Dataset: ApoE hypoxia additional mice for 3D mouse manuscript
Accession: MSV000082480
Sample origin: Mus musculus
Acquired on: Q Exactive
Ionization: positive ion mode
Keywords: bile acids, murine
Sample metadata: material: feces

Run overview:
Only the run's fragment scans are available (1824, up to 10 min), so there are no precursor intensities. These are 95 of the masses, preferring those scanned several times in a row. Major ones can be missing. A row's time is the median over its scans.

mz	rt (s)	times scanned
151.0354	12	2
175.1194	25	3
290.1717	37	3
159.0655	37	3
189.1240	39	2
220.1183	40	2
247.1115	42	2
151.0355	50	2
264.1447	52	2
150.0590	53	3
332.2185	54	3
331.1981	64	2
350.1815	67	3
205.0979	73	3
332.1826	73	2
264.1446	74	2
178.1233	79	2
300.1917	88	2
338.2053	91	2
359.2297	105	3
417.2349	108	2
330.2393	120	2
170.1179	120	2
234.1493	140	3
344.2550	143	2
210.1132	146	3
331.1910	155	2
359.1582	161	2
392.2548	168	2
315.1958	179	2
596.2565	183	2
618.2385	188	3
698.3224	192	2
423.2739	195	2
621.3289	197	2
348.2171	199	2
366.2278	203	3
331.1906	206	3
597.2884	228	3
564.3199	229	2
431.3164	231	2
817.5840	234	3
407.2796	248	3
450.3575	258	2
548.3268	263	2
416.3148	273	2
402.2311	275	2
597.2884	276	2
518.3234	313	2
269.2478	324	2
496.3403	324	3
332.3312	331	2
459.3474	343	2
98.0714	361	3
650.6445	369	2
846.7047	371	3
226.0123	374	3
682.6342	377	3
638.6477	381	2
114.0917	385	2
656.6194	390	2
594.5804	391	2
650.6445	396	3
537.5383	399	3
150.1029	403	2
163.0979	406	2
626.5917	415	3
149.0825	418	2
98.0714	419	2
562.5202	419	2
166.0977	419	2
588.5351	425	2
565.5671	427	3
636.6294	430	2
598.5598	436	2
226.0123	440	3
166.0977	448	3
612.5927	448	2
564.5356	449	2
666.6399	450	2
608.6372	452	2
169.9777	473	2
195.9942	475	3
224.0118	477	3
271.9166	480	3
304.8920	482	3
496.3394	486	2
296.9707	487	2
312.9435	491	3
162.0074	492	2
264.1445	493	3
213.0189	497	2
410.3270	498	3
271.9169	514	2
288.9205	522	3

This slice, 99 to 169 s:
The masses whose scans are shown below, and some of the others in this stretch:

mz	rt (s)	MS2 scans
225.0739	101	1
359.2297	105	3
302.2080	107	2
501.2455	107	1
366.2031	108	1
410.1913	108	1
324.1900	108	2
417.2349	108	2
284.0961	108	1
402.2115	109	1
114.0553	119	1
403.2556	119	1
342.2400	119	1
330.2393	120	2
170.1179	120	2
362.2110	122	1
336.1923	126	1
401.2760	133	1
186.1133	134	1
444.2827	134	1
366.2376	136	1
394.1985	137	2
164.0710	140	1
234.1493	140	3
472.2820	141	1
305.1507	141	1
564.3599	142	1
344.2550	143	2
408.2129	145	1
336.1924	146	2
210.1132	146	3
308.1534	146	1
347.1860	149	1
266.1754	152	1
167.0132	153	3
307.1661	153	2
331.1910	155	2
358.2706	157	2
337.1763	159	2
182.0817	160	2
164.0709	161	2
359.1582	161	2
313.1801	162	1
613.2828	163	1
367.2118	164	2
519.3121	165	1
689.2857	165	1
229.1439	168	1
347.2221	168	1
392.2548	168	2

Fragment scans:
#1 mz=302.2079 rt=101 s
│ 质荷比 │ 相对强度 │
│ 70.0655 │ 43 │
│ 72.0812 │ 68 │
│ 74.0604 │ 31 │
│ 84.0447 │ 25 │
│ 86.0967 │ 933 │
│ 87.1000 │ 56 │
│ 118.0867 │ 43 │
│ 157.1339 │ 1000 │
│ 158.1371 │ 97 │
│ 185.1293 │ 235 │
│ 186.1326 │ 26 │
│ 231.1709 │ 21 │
Tentatively Ala-Ile-Val, CCC(C)C(NC(=O)C(C)N)C(=O)NC(C(=O)O)C(C)C or a related isomer (C14H27N3O4, [M+H]+). (p = 0.58).
Peaks: m/z 70.0655 C4H8N+ | m/z 72.0812 C4H10N+ | m/z 86.0967 C5H12N+ | m/z 118.0867 C5H12NO2+ (C9H16N2O2 lost) | m/z 157.1339 C8H17N2O+ (C6H11NO3 lost) | m/z 185.1293 C9H17N2O2+ (C5H11NO2 lost)

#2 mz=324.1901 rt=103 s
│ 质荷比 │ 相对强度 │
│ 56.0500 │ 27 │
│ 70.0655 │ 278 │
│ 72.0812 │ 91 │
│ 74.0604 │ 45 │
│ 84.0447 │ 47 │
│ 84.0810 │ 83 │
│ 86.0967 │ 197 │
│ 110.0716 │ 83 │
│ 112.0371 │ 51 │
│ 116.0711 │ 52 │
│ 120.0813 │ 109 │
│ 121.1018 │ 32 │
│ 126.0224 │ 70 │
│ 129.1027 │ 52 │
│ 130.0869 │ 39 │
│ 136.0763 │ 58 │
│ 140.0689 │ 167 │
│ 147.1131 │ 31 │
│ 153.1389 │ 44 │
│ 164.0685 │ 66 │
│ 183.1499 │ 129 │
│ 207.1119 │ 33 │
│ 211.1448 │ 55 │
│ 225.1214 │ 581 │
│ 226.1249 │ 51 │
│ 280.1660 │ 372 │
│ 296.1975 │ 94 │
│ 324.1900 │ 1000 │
Appears at about the same time as scan 1, and the two masses fit one molecule, C14H27N3O4, as [M+H]+ there and [M+Na]+ here. The ion is then C14H27N3NaO4+.
Peaks: m/z 56.0500 C3H6N+ | m/z 70.0655 C4H8N+ | m/z 72.0812 C4H10N+ | m/z 74.0604 C3H8NO+ | m/z 84.0447 C4H6NO+ | m/z 84.0810 C5H10N+ | m/z 86.0967 C5H12N+ | m/z 110.0716 C5H8N3+ | m/z 112.0371 C3H7NNaO2+ | m/z 116.0711 C5H10NO2+ | m/z 120.0813 C8H10N+ | m/z 121.1018 C9H13+ | m/z 129.1027 C6H13N2O+ (C8H14NNaO3 lost) | m/z 130.0869 C6H12NO2+ (C8H15N2NaO2 lost) | m/z 136.0763 C8H10NO+ | m/z 140.0689 C5H11NNaO2+ (C9H16N2O2 lost) | m/z 147.1131 C6H15N2O2+ (C8H12NNaO2 lost) | m/z 153.1389 C9H17N2+ (C5H10NNaO4 lost) | m/z 164.0685 C7H11NNaO2+ (C7H16N2O2 lost) | m/z 183.1499 C10H19N2O+ (C4H8NNaO3 lost) | m/z 207.1119 C9H16N2NaO2+ (C5H11NO2 lost) | m/z 211.1448 C11H19N2O2+ (C3H8NNaO2 lost) | m/z 225.1214 C9H18N2NaO3+ (C5H9NO lost) | m/z 324.1900 precursor

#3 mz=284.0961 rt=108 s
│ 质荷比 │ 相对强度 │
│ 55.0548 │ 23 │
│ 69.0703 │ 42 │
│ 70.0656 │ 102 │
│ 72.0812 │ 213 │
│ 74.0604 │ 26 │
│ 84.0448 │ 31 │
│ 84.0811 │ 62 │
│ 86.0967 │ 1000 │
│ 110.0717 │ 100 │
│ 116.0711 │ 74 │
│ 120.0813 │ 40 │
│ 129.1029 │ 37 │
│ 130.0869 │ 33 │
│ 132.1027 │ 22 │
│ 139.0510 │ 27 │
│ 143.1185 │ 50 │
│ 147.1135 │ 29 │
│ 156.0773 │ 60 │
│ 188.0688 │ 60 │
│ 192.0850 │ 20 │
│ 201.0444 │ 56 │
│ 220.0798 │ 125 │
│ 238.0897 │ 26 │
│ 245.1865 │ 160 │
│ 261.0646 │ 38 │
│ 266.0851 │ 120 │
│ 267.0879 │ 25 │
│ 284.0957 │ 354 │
[M+H]+ of C13H17NO4S; best candidate, uncertain: O=C(O)C(CCS)NC(Cc1ccccc1)C(=O)O. (p = 0.65).
Possible structures for C13H17NO4S [M+H]+ (probability): O=C(O)C(CCS)NC(Cc1ccccc1)C(=O)O, p=65% | other, p=35%
Peaks: m/z 69.0703 C5H9+ | m/z 70.0656 C4H8N+ | m/z 72.0812 C4H10N+ | m/z 84.0811 C5H10N+ | m/z 86.0967 C5H12N+ (C8H6O4S lost) | m/z 116.0711 C5H10NO2+ (C8H8O2S lost) | m/z 120.0813 C8H10N+ (C5H8O4S lost) | m/z 220.0798 C12H14NOS+ (CH2O2 + H2O lost) | m/z 266.0851 C13H16NO3S+ (H2O lost) | m/z 284.0957 precursor

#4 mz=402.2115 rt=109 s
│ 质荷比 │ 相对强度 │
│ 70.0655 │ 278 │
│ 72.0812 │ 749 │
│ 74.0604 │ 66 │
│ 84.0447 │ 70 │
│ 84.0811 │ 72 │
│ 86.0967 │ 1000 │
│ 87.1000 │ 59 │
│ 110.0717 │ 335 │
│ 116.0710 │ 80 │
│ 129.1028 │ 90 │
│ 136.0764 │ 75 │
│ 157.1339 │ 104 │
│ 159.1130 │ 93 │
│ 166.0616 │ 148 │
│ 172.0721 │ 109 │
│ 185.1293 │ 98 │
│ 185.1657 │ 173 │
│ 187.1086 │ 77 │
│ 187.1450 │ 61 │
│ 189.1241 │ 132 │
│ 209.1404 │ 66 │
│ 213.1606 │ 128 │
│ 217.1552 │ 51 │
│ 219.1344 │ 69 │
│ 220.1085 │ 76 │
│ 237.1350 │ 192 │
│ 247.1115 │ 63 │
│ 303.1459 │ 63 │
Small ions: 172.0721 C6H10N3O3+, 159.1130 C7H15N2O2+, 157.1339 C8H17N2O+, 136.0764 C8H10NO+, 129.1028 C6H13N2O+, 116.0710 C5H10NO2+, 110.0717 C5H8N3+, 86.0967 C5H12N+, 84.0811 C5H10N+, 84.0447 C4H6NO+, 74.0604 C3H8NO+, 72.0812 C4H10N+, 70.0655 C4H8N+. Possible markers: 110.0717 (histidine immonium), 86.0967 (leucine or isoleucine immonium), 70.0655 (proline immonium).

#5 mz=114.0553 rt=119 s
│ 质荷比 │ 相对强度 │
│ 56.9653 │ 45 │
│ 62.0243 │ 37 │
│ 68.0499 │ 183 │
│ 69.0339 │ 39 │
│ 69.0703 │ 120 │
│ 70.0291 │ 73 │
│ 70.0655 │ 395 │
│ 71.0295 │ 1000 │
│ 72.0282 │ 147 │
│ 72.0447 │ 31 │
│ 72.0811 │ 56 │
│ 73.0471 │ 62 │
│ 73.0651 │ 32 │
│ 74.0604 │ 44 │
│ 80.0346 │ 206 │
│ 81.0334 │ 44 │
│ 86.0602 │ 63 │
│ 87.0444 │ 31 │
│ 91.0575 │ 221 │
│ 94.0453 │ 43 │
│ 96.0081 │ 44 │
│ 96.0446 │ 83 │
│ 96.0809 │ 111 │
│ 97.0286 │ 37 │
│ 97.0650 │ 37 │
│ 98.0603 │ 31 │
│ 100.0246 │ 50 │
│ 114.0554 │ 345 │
Best ion formula, uncertain: C5H8NO2+. Possibly formed in the source. Much of the strong signal is not assigned to this ion.

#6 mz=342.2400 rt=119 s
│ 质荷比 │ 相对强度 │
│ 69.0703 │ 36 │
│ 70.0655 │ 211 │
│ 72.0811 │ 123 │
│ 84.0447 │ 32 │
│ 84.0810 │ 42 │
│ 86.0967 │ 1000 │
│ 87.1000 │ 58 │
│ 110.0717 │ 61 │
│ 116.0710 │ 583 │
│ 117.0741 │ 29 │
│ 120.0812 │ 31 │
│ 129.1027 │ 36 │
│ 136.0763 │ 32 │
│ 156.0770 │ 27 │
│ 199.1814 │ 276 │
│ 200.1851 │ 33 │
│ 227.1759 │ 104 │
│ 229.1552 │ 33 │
Tentatively Ile-Ile-Pro, CCC(C)C(N)C(=O)NC(C(=O)N1CCCC1C(=O)O)C(C)CC or a related isomer (C17H31N3O4, [M+H]+). (p = 0.52).
Possible structures for C17H31N3O4 [M+H]+ (probability): Ile-Ile-Pro, CCC(C)C(N)C(=O)NC(C(=O)N1CCCC1C(=O)O)C(C)CC, p=25% | Ile-Leu-Pro, CCC(C)C(N)C(=O)NC(CC(C)C)C(=O)N1CCCC1C(=O)O, p=8% | Leu-Ile-Pro, CCC(C)C(NC(=O)C(N)CC(C)C)C(=O)N1CCCC1C(=O)O, p=5% | Leu-Leu-Pro, CC(C)CC(N)C(=O)NC(CC(C)C)C(=O)N1CCCC1C(=O)O, p=5% | other, p=57%
Peaks: m/z 70.0655 C4H8N+ | m/z 72.0811 C4H10N+ | m/z 84.0810 C5H10N+ | m/z 86.0967 C5H12N+ | m/z 110.0717 C5H8N3+ | m/z 116.0710 C5H10NO2+ | m/z 199.1814 C11H23N2O+ (C6H9NO3 lost) | m/z 227.1759 C12H23N2O2+ (C5H9NO2 lost)

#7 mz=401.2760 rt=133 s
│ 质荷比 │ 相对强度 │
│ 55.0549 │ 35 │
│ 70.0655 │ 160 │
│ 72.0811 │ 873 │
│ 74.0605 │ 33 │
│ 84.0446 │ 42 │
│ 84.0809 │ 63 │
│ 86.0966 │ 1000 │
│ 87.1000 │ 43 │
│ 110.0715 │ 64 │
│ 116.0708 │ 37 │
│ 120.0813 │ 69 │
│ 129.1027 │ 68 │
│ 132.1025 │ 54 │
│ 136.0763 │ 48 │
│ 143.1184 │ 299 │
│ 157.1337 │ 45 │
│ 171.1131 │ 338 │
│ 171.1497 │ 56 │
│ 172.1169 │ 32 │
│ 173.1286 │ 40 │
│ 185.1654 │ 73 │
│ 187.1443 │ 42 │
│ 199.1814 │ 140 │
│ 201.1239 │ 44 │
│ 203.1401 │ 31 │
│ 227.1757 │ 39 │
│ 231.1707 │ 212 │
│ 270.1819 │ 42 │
Tentatively CCC(C)C(NC(=O)C(NC(=O)C(C)NC(=O)C(N)C(C)C)C(C)C)C(=O)O or a related isomer (C19H36N4O5, [M+H]+). (p = 0.51).
Peaks: m/z 70.0655 C4H8N+ | m/z 72.0811 C4H10N+ | m/z 84.0446 C4H6NO+ | m/z 84.0809 C5H10N+ | m/z 86.0966 C5H12N+ | m/z 110.0715 C5H8N3+ | m/z 120.0813 C8H10N+ | m/z 129.1027 C6H13N2O+ | m/z 132.1025 C6H14NO2+ | m/z 136.0763 C8H10NO+ | m/z 143.1184 C7H15N2O+ | m/z 157.1337 C8H17N2O+ | m/z 171.1131 C8H15N2O2+ | m/z 171.1497 C9H19N2O+ | m/z 185.1654 C10H21N2O+ | m/z 187.1443 C9H19N2O2+ | m/z 199.1814 C11H23N2O+ | m/z 201.1239 C9H17N2O3+ | m/z 231.1707 C11H23N2O3+ (C8H14N2O2 lost) | m/z 270.1819 C13H24N3O3+ (C6H13NO2 lost)

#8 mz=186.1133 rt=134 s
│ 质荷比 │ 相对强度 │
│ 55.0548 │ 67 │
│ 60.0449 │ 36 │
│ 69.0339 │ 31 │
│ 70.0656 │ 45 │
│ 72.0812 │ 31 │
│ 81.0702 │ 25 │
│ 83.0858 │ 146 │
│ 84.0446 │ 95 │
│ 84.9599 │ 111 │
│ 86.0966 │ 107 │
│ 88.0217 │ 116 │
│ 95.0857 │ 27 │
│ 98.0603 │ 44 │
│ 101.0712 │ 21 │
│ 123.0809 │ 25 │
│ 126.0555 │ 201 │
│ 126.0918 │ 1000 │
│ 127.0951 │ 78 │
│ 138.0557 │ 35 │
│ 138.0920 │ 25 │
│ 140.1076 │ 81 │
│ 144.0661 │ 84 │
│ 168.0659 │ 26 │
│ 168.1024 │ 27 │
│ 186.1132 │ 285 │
Ion C9H16NO3+, likely [M+H]+ of C9H15NO3; structure open. (p = 0.77).
Peaks: m/z 55.0548 C4H7+ (C5H9NO3 lost) | m/z 70.0656 C4H8N+ (C5H8O3 lost) | m/z 83.0858 C6H11+ (C3H5NO3 lost) | m/z 84.0446 C4H6NO+ (C5H10O2 lost) | m/z 86.0966 C5H12N+ (C4H4O3 lost) | m/z 98.0603 C5H8NO+ (C4H8O2 lost) | m/z 126.0555 C6H8NO2+ (C3H8O lost) | m/z 126.0918 C7H12NO+ (C2H4O2 lost) | m/z 140.1076 C8H14NO+ (CH2O2 lost) | m/z 144.0661 C6H10NO3+ (C3H6 lost) | m/z 186.1132 precursor

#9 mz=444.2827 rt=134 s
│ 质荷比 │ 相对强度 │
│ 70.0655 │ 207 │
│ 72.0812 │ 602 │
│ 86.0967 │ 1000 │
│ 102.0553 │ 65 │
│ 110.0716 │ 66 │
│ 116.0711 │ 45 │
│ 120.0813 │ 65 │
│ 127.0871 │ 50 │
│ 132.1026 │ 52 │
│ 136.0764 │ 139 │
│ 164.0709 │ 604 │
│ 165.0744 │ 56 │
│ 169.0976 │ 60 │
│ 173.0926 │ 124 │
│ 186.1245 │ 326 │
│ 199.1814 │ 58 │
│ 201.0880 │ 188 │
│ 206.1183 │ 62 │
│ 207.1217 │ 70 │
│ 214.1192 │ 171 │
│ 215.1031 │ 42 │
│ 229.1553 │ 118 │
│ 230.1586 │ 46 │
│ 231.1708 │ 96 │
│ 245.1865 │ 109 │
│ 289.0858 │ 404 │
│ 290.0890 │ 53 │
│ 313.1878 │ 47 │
Ion C20H38N5O6+, likely [M+H]+ of C20H37N5O6; structure open. (p = 0.73).
Peaks: m/z 70.0655 C4H8N+ | m/z 72.0812 C4H10N+ | m/z 86.0967 C5H12N+ | m/z 102.0553 C4H8NO2+ | m/z 110.0716 C5H8N3+ | m/z 116.0711 C5H10NO2+ | m/z 120.0813 C8H10N+ | m/z 127.0871 C6H11N2O+ | m/z 132.1026 C6H14NO2+ | m/z 136.0764 C8H10NO+ | m/z 164.0709 C9H10NO2+ | m/z 169.0976 C8H13N2O2+ | m/z 173.0926 C7H13N2O3+ | m/z 186.1245 C8H16N3O2+ | m/z 199.1814 C11H23N2O+ | m/z 201.0880 C8H13N2O4+ | m/z 206.1183 C12H16NO2+ | m/z 214.1192 C9H16N3O3+ | m/z 215.1031 C9H15N2O4+ | m/z 229.1553 C11H21N2O3+ | m/z 231.1708 C11H23N2O3+ | m/z 245.1865 C12H25N2O3+ (C8H13N3O3 lost) | m/z 313.1878 C14H25N4O4+ (C6H13NO2 lost)

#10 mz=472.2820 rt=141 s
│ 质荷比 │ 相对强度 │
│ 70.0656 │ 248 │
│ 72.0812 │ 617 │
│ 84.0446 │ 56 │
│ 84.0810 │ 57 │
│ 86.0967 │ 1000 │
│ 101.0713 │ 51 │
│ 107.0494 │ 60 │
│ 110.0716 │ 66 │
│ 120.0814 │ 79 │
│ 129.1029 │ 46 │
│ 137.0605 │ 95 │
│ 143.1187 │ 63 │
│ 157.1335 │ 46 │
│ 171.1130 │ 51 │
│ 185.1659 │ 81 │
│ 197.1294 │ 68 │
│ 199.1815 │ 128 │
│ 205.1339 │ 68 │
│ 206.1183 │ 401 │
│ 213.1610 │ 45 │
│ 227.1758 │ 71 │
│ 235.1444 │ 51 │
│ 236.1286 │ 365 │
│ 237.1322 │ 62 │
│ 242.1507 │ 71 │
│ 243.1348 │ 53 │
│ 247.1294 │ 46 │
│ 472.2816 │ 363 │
Ion C26H38N3O5+, likely [M+H]+ of C26H37N3O5; structure open. A better scan would help confirm this. (p = 0.87).
Possible structures for C26H37N3O5 [M+H]+ (probability): COc1cc(CCC(=O)NCCCN(CCCCN)C(=O)CCc2ccc(O)cc2)ccc1O (in silico), p=10% | COc1cc(CCC(=O)N(CCCCN)CCCNC(=O)CCc2ccc(O)cc2)ccc1O (in silico), p=4% | other, p=86%
Peaks: m/z 70.0656 C4H8N+ | m/z 72.0812 C4H10N+ | m/z 84.0446 C4H6NO+ | m/z 84.0810 C5H10N+ | m/z 86.0967 C5H12N+ | m/z 101.0713 C4H9N2O+ | m/z 107.0494 C7H7O+ | m/z 110.0716 C5H8N3+ | m/z 120.0814 C8H10N+ | m/z 129.1029 C6H13N2O+ | m/z 137.0605 C8H9O2+ | m/z 143.1187 C7H15N2O+ | m/z 157.1335 C8H17N2O+ | m/z 171.1130 C8H15N2O2+ | m/z 185.1659 C10H21N2O+ | m/z 197.1294 C10H17N2O2+ | m/z 199.1815 C11H23N2O+ | m/z 205.1339 C12H17N2O+ | m/z 206.1183 C12H16NO2+ | m/z 213.1610 C11H21N2O2+ | m/z 227.1758 C12H23N2O2+ | m/z 235.1444 C13H19N2O2+ | m/z 236.1286 C13H18NO3+ | m/z 242.1507 C11H20N3O3+ | m/z 243.1348 C11H19N2O4+ | m/z 247.1294 C10H19N2O5+ | m/z 472.2816 precursor

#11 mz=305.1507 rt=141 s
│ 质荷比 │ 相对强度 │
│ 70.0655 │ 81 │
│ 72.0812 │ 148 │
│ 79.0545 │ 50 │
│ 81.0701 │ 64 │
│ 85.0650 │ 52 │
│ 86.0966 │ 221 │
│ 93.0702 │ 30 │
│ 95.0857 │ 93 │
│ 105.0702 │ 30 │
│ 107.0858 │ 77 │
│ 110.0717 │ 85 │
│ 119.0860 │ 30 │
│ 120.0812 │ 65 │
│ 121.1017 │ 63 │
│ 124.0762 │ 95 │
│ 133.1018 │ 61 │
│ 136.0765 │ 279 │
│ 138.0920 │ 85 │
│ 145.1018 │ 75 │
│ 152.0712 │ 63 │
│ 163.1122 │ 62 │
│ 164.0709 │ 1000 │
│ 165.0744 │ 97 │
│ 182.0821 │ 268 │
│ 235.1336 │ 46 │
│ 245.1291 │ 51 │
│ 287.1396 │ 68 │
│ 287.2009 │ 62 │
Tentative formulas, best first: C16H21N2O4+ 0.82. The first would be C16H20N2O4 as [M+H]+. Under C16H21N2O4+: fragments: 287.1396 C16H19N2O3+, 245.1291 C14H17N2O2+, 235.1336 C14H19O3+, 182.0821 C9H12NO3+, 164.0709 C9H10NO2+, 163.1122 C11H15O+, 152.0712 C8H10NO2+, 145.1018 C11H13+, 138.0920 C8H12NO+, 136.0765 C8H10NO+, 133.1018 C10H13+, 124.0762 C7H10NO+, 121.1017 C9H13+, 120.0812 C8H10N+, 107.0858 C8H11+, 95.0857 C7H11+, 86.0966 C5H12N+, 85.0650 C5H9O+, 81.0701 C6H9+, 79.0545 C6H7+, 72.0812 C4H10N+, 70.0655 C4H8N+.

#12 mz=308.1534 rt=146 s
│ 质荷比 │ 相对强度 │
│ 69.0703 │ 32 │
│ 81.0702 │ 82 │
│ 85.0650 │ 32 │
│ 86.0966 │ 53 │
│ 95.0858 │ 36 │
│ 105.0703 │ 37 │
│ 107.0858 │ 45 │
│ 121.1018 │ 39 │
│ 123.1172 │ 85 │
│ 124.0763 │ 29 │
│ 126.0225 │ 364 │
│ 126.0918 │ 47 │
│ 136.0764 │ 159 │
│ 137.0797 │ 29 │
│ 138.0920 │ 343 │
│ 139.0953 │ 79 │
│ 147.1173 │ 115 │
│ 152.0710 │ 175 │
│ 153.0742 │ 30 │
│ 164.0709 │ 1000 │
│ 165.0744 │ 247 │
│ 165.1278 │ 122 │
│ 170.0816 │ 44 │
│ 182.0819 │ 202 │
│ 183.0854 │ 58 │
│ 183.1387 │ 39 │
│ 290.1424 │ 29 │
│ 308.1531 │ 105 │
Ion C13H26NO5S+, likely [M+H]+ of C13H25NO5S; structure open. (p = 0.82).
Peaks: m/z 81.0702 C6H9+ | m/z 86.0966 C5H12N+ | m/z 107.0858 C8H11+ | m/z 123.1172 C9H15+ (C4H11NO5S lost) | m/z 126.0225 C2H8NO3S+ (C11H18O2 lost) | m/z 126.0918 C7H12NO+ (C6H14O4S lost) | m/z 136.0764 C8H10NO+ | m/z 138.0920 C8H12NO+ | m/z 147.1173 C11H15+ | m/z 152.0710 C8H10NO2+ | m/z 164.0709 C9H10NO2+ | m/z 165.1278 C11H17O+ | m/z 170.0816 C8H12NO3+ | m/z 308.1531 precursor

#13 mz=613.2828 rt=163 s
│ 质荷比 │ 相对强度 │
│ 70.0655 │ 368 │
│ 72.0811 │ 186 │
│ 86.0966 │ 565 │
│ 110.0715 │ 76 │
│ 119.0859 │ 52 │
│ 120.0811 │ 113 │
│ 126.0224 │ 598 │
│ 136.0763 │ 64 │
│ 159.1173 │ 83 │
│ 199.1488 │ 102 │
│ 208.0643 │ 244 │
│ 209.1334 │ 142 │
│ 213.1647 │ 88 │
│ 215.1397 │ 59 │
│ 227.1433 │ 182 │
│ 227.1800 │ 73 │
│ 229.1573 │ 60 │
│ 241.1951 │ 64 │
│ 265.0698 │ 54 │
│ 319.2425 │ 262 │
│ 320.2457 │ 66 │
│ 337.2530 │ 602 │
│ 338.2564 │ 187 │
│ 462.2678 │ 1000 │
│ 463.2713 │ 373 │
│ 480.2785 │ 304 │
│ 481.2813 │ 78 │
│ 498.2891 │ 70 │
Tentatively 3-Sulfocholyltaurine, CC(CCC(=O)NCCS(=O)(=O)O)C1CCC2C3C(O)CC4CC(OS(=O)(=O)O)CCC4(C)C3CC(O)C12C or a related isomer (C26H45NO10S2, [M+NH4]+). (p = 0.52). Likely class: Steroids and steroid derivatives.
Possible structures for C26H45NO10S2 [M+NH4]+ (probability): 3-Sulfocholyltaurine, CC(CCC(=O)NCCS(=O)(=O)O)C1CCC2C3C(O)CC4CC(OS(=O)(=O)O)CCC4(C)C3CC(O)C12C, p=31% | CC(CCC(=O)NCCS(=O)(=O)O)C1CCC2C3C(OS(=O)(=O)O)CC4CC(O)CCC4(C)C3CC(O)C12C, p=4% | other, p=65%
Peaks: m/z 70.0655 C4H8N+ | m/z 72.0811 C4H10N+ | m/z 86.0966 C5H12N+ | m/z 119.0859 C9H11+ | m/z 120.0811 C8H10N+ | m/z 126.0224 C2H8NO3S+ | m/z 136.0763 C8H10NO+ | m/z 159.1173 C12H15+ | m/z 199.1488 C15H19+ | m/z 208.0643 C7H14NO4S+ | m/z 209.1334 C16H17+ | m/z 213.1647 C16H21+ | m/z 215.1397 C10H19N2O3+ | m/z 227.1433 C16H19O+ | m/z 227.1800 C17H23+ | m/z 241.1951 C18H25+ | m/z 265.0698 C17H13OS+

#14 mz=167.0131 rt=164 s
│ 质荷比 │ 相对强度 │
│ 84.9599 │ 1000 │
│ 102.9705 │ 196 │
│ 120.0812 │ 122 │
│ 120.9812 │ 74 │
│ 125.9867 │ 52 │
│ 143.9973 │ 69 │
Reads as calcium adduct ion (CaC5H7N2O2+). (p = 0.86)

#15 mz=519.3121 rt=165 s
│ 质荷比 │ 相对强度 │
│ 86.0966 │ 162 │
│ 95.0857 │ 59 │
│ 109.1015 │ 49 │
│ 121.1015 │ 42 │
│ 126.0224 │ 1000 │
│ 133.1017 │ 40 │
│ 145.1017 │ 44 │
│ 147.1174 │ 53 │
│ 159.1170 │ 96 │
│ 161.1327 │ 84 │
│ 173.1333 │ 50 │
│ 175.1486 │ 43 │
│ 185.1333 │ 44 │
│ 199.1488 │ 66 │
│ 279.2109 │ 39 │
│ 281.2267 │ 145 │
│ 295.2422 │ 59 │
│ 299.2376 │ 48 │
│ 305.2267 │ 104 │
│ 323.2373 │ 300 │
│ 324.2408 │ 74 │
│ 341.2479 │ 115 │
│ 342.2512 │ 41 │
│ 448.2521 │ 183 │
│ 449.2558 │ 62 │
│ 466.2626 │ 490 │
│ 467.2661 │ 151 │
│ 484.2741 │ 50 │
Ion C25H47N2O7S+, likely [M+NH4]+ of C25H43NO7S; structure open. (p = 0.75). Likely class: Steroids and steroid derivatives.
Possible structures for C25H43NO7S [M+NH4]+ (probability): CC(CC(=O)NCCS(=O)(=O)O)C1CCC2C3C(O)C(O)C4CC(O)CCC4(C)C3CCC12C (in silico), p=10% | CC(CC(=O)NCCS(=O)(=O)O)C1CCC2C3C(O)CC4CC(O)CCC4(C)C3CC(O)C12C, p=8% | other, p=82%
Peaks: m/z 86.0966 C5H12N+ | m/z 95.0857 C7H11+ | m/z 109.1015 C8H13+ | m/z 121.1015 C9H13+ | m/z 126.0224 C2H8NO3S+ | m/z 133.1017 C10H13+ | m/z 145.1017 C11H13+ | m/z 147.1174 C11H15+ | m/z 159.1170 C12H15+ | m/z 161.1327 C12H17+ | m/z 173.1333 C13H17+ | m/z 175.1486 C13H19+ | m/z 185.1333 C14H17+ | m/z 199.1488 C15H19+ | m/z 281.2267 C21H29+ | m/z 295.2422 C22H31+ | m/z 341.2479 C23H33O2+ | m/z 448.2521 C25H38NO4S+ | m/z 466.2626 C25H40NO5S+ (2 H2O + NH3 lost) | m/z 484.2741 C25H42NO6S+ (H2O + NH3 lost)

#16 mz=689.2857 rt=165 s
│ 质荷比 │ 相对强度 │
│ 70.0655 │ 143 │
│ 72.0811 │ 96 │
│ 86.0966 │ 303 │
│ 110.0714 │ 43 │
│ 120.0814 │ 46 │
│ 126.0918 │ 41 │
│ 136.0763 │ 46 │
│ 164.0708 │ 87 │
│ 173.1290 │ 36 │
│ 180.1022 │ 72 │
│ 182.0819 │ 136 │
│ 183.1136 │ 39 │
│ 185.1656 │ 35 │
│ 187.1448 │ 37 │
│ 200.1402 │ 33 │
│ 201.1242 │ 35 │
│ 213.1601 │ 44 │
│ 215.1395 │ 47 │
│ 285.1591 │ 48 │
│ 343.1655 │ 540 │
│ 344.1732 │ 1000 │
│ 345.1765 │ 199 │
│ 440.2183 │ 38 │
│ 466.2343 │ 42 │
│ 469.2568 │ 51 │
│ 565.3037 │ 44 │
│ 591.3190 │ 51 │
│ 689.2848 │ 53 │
Small ions: 86.0966 C5H12N+, 72.0811 C4H10N+, 70.0655 C4H8N+. Possible markers: 86.0966 (leucine or isoleucine immonium).

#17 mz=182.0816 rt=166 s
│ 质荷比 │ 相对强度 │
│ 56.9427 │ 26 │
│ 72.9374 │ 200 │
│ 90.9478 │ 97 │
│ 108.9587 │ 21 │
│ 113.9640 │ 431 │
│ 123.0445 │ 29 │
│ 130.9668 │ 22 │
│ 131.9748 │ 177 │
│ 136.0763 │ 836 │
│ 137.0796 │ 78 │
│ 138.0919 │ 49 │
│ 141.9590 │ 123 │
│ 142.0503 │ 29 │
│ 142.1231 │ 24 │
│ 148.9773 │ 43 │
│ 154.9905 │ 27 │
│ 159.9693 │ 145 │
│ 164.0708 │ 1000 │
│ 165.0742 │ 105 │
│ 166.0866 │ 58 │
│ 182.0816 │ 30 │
Ion C9H12NO3+, likely [M+H]+ of C9H11NO3; structure open. (p = 0.89).
Peaks: m/z 136.0763 C8H10NO+ (CH2O2 lost) | m/z 138.0919 C8H12NO+ (CO2 lost) | m/z 164.0708 C9H10NO2+ (H2O lost) | m/z 182.0816 precursor

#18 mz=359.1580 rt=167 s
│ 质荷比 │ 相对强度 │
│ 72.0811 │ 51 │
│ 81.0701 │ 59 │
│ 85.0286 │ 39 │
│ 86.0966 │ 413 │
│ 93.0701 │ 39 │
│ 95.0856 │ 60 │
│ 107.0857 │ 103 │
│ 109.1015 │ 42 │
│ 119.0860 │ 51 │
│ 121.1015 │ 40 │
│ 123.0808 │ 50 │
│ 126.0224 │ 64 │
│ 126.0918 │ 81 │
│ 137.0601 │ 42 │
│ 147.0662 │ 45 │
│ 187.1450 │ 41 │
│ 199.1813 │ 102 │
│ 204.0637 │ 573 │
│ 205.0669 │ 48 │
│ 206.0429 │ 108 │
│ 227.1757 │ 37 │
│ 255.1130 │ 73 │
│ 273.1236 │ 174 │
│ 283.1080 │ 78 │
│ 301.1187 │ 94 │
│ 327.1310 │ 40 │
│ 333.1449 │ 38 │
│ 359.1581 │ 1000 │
Likely metal adduct ion. (p = 0.53)

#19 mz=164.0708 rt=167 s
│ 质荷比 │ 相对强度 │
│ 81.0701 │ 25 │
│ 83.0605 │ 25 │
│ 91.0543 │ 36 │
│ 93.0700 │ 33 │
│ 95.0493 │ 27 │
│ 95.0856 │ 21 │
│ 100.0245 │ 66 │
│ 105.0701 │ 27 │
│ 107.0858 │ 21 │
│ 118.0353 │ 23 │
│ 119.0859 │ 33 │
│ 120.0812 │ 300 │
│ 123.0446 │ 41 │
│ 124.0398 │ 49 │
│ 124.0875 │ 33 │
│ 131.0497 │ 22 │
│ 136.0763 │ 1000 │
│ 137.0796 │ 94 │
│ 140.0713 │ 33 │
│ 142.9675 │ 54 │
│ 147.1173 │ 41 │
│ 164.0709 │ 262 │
Appears at about the same time as scan 17, and together they fit one molecule, C9H11NO3, as [M+H]+ there and [M+H-H2O]+ here. [M+H-H2O]+ of C9H11NO3; best candidate, uncertain: Tyrosine, NC(Cc1ccc(O)cc1)C(=O)O. (p = 0.66).
Possible structures for C9H11NO3 [M+H-H2O]+ (probability): Tyrosine, NC(Cc1ccc(O)cc1)C(=O)O, p=66% | other, p=34%
Peaks: m/z 120.0812 C8H10N+ (CO2 lost) | m/z 123.0446 C7H7O2+ (C2H3N lost) | m/z 124.0398 C6H6NO2+ (C3H4 lost) | m/z 136.0763 C8H10NO+ (CO lost) | m/z 164.0709 precursor

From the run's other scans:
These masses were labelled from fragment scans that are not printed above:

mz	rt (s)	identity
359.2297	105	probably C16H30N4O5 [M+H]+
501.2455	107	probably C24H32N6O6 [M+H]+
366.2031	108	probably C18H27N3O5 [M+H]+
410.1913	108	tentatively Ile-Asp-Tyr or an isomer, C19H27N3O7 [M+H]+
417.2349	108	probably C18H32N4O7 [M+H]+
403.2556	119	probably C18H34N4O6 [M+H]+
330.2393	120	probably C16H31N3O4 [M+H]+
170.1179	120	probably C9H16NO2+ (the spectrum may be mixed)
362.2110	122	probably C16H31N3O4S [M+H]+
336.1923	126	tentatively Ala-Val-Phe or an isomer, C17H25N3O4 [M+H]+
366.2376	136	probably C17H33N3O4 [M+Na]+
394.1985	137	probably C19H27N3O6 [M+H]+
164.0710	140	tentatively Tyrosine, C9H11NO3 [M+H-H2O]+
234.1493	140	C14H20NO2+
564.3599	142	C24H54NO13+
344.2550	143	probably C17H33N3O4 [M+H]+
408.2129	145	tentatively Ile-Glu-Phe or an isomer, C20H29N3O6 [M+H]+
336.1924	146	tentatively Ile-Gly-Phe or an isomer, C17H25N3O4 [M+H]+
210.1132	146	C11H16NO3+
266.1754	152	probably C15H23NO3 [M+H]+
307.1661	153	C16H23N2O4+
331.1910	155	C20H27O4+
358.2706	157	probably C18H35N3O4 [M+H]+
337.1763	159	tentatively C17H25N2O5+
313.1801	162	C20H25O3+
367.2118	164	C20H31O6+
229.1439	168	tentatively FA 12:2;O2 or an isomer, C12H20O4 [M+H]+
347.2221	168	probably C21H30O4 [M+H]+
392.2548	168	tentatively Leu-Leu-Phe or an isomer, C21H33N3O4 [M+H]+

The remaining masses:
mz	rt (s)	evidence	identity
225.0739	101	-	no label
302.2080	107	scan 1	tentatively Ala-Ile-Val or an isomer, C14H27N3O4 [M+H]+
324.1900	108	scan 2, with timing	probably [M+Na]+ of the molecule that gives 302.2080 (tentatively Ala-Ile-Val or an isomer)
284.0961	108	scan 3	tentatively O=C(O)C(CCS)NC(Cc1ccccc1)C(=O)O, C13H17NO4S [M+H]+
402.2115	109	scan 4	no label
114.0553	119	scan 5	tentatively C5H8NO2+ (the spectrum may be mixed)
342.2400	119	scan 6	tentatively Ile-Ile-Pro or an isomer, C17H31N3O4 [M+H]+
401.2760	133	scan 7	tentatively CCC(C)C(NC(=O)C(NC(=O)C(C)NC(=O)C(N)C(C)C)C(C)C)C(=O)O or an isomer, C19H36N4O5 [M+H]+
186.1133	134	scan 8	probably C9H15NO3 [M+H]+
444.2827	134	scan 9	probably C20H37N5O6 [M+H]+
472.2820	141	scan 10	probably C26H37N3O5 [M+H]+
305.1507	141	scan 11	no label
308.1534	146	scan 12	probably C13H25NO5S [M+H]+
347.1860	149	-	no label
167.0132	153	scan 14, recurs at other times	probably a calcium adduct ion (perhaps background, or a peak's tail)
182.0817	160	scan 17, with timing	probably [M+H]+ of the molecule that gives 164.0709 (tentatively Tyrosine)
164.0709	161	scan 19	tentatively Tyrosine, C9H11NO3 [M+H-H2O]+
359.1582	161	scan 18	probably a metal adduct ion
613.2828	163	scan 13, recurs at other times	tentatively 3-Sulfocholyltaurine or an isomer, C26H45NO10S2 [M+NH4]+ (perhaps background, or a peak's tail)
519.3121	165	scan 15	probably C25H43NO7S [M+NH4]+
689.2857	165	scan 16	no label

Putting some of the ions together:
- At 107 s, 2 masses probably come from one molecule, tentatively Ala-Ile-Val or an isomer (C14H27N3O4): 302.2080 [M+H]+ and 324.1900 [M+Na]+.
- At 161 s, 2 masses probably come from one molecule, tentatively Tyrosine (C9H11NO3): 164.0709 [M+H-H2O]+ and 182.0817 [M+H]+.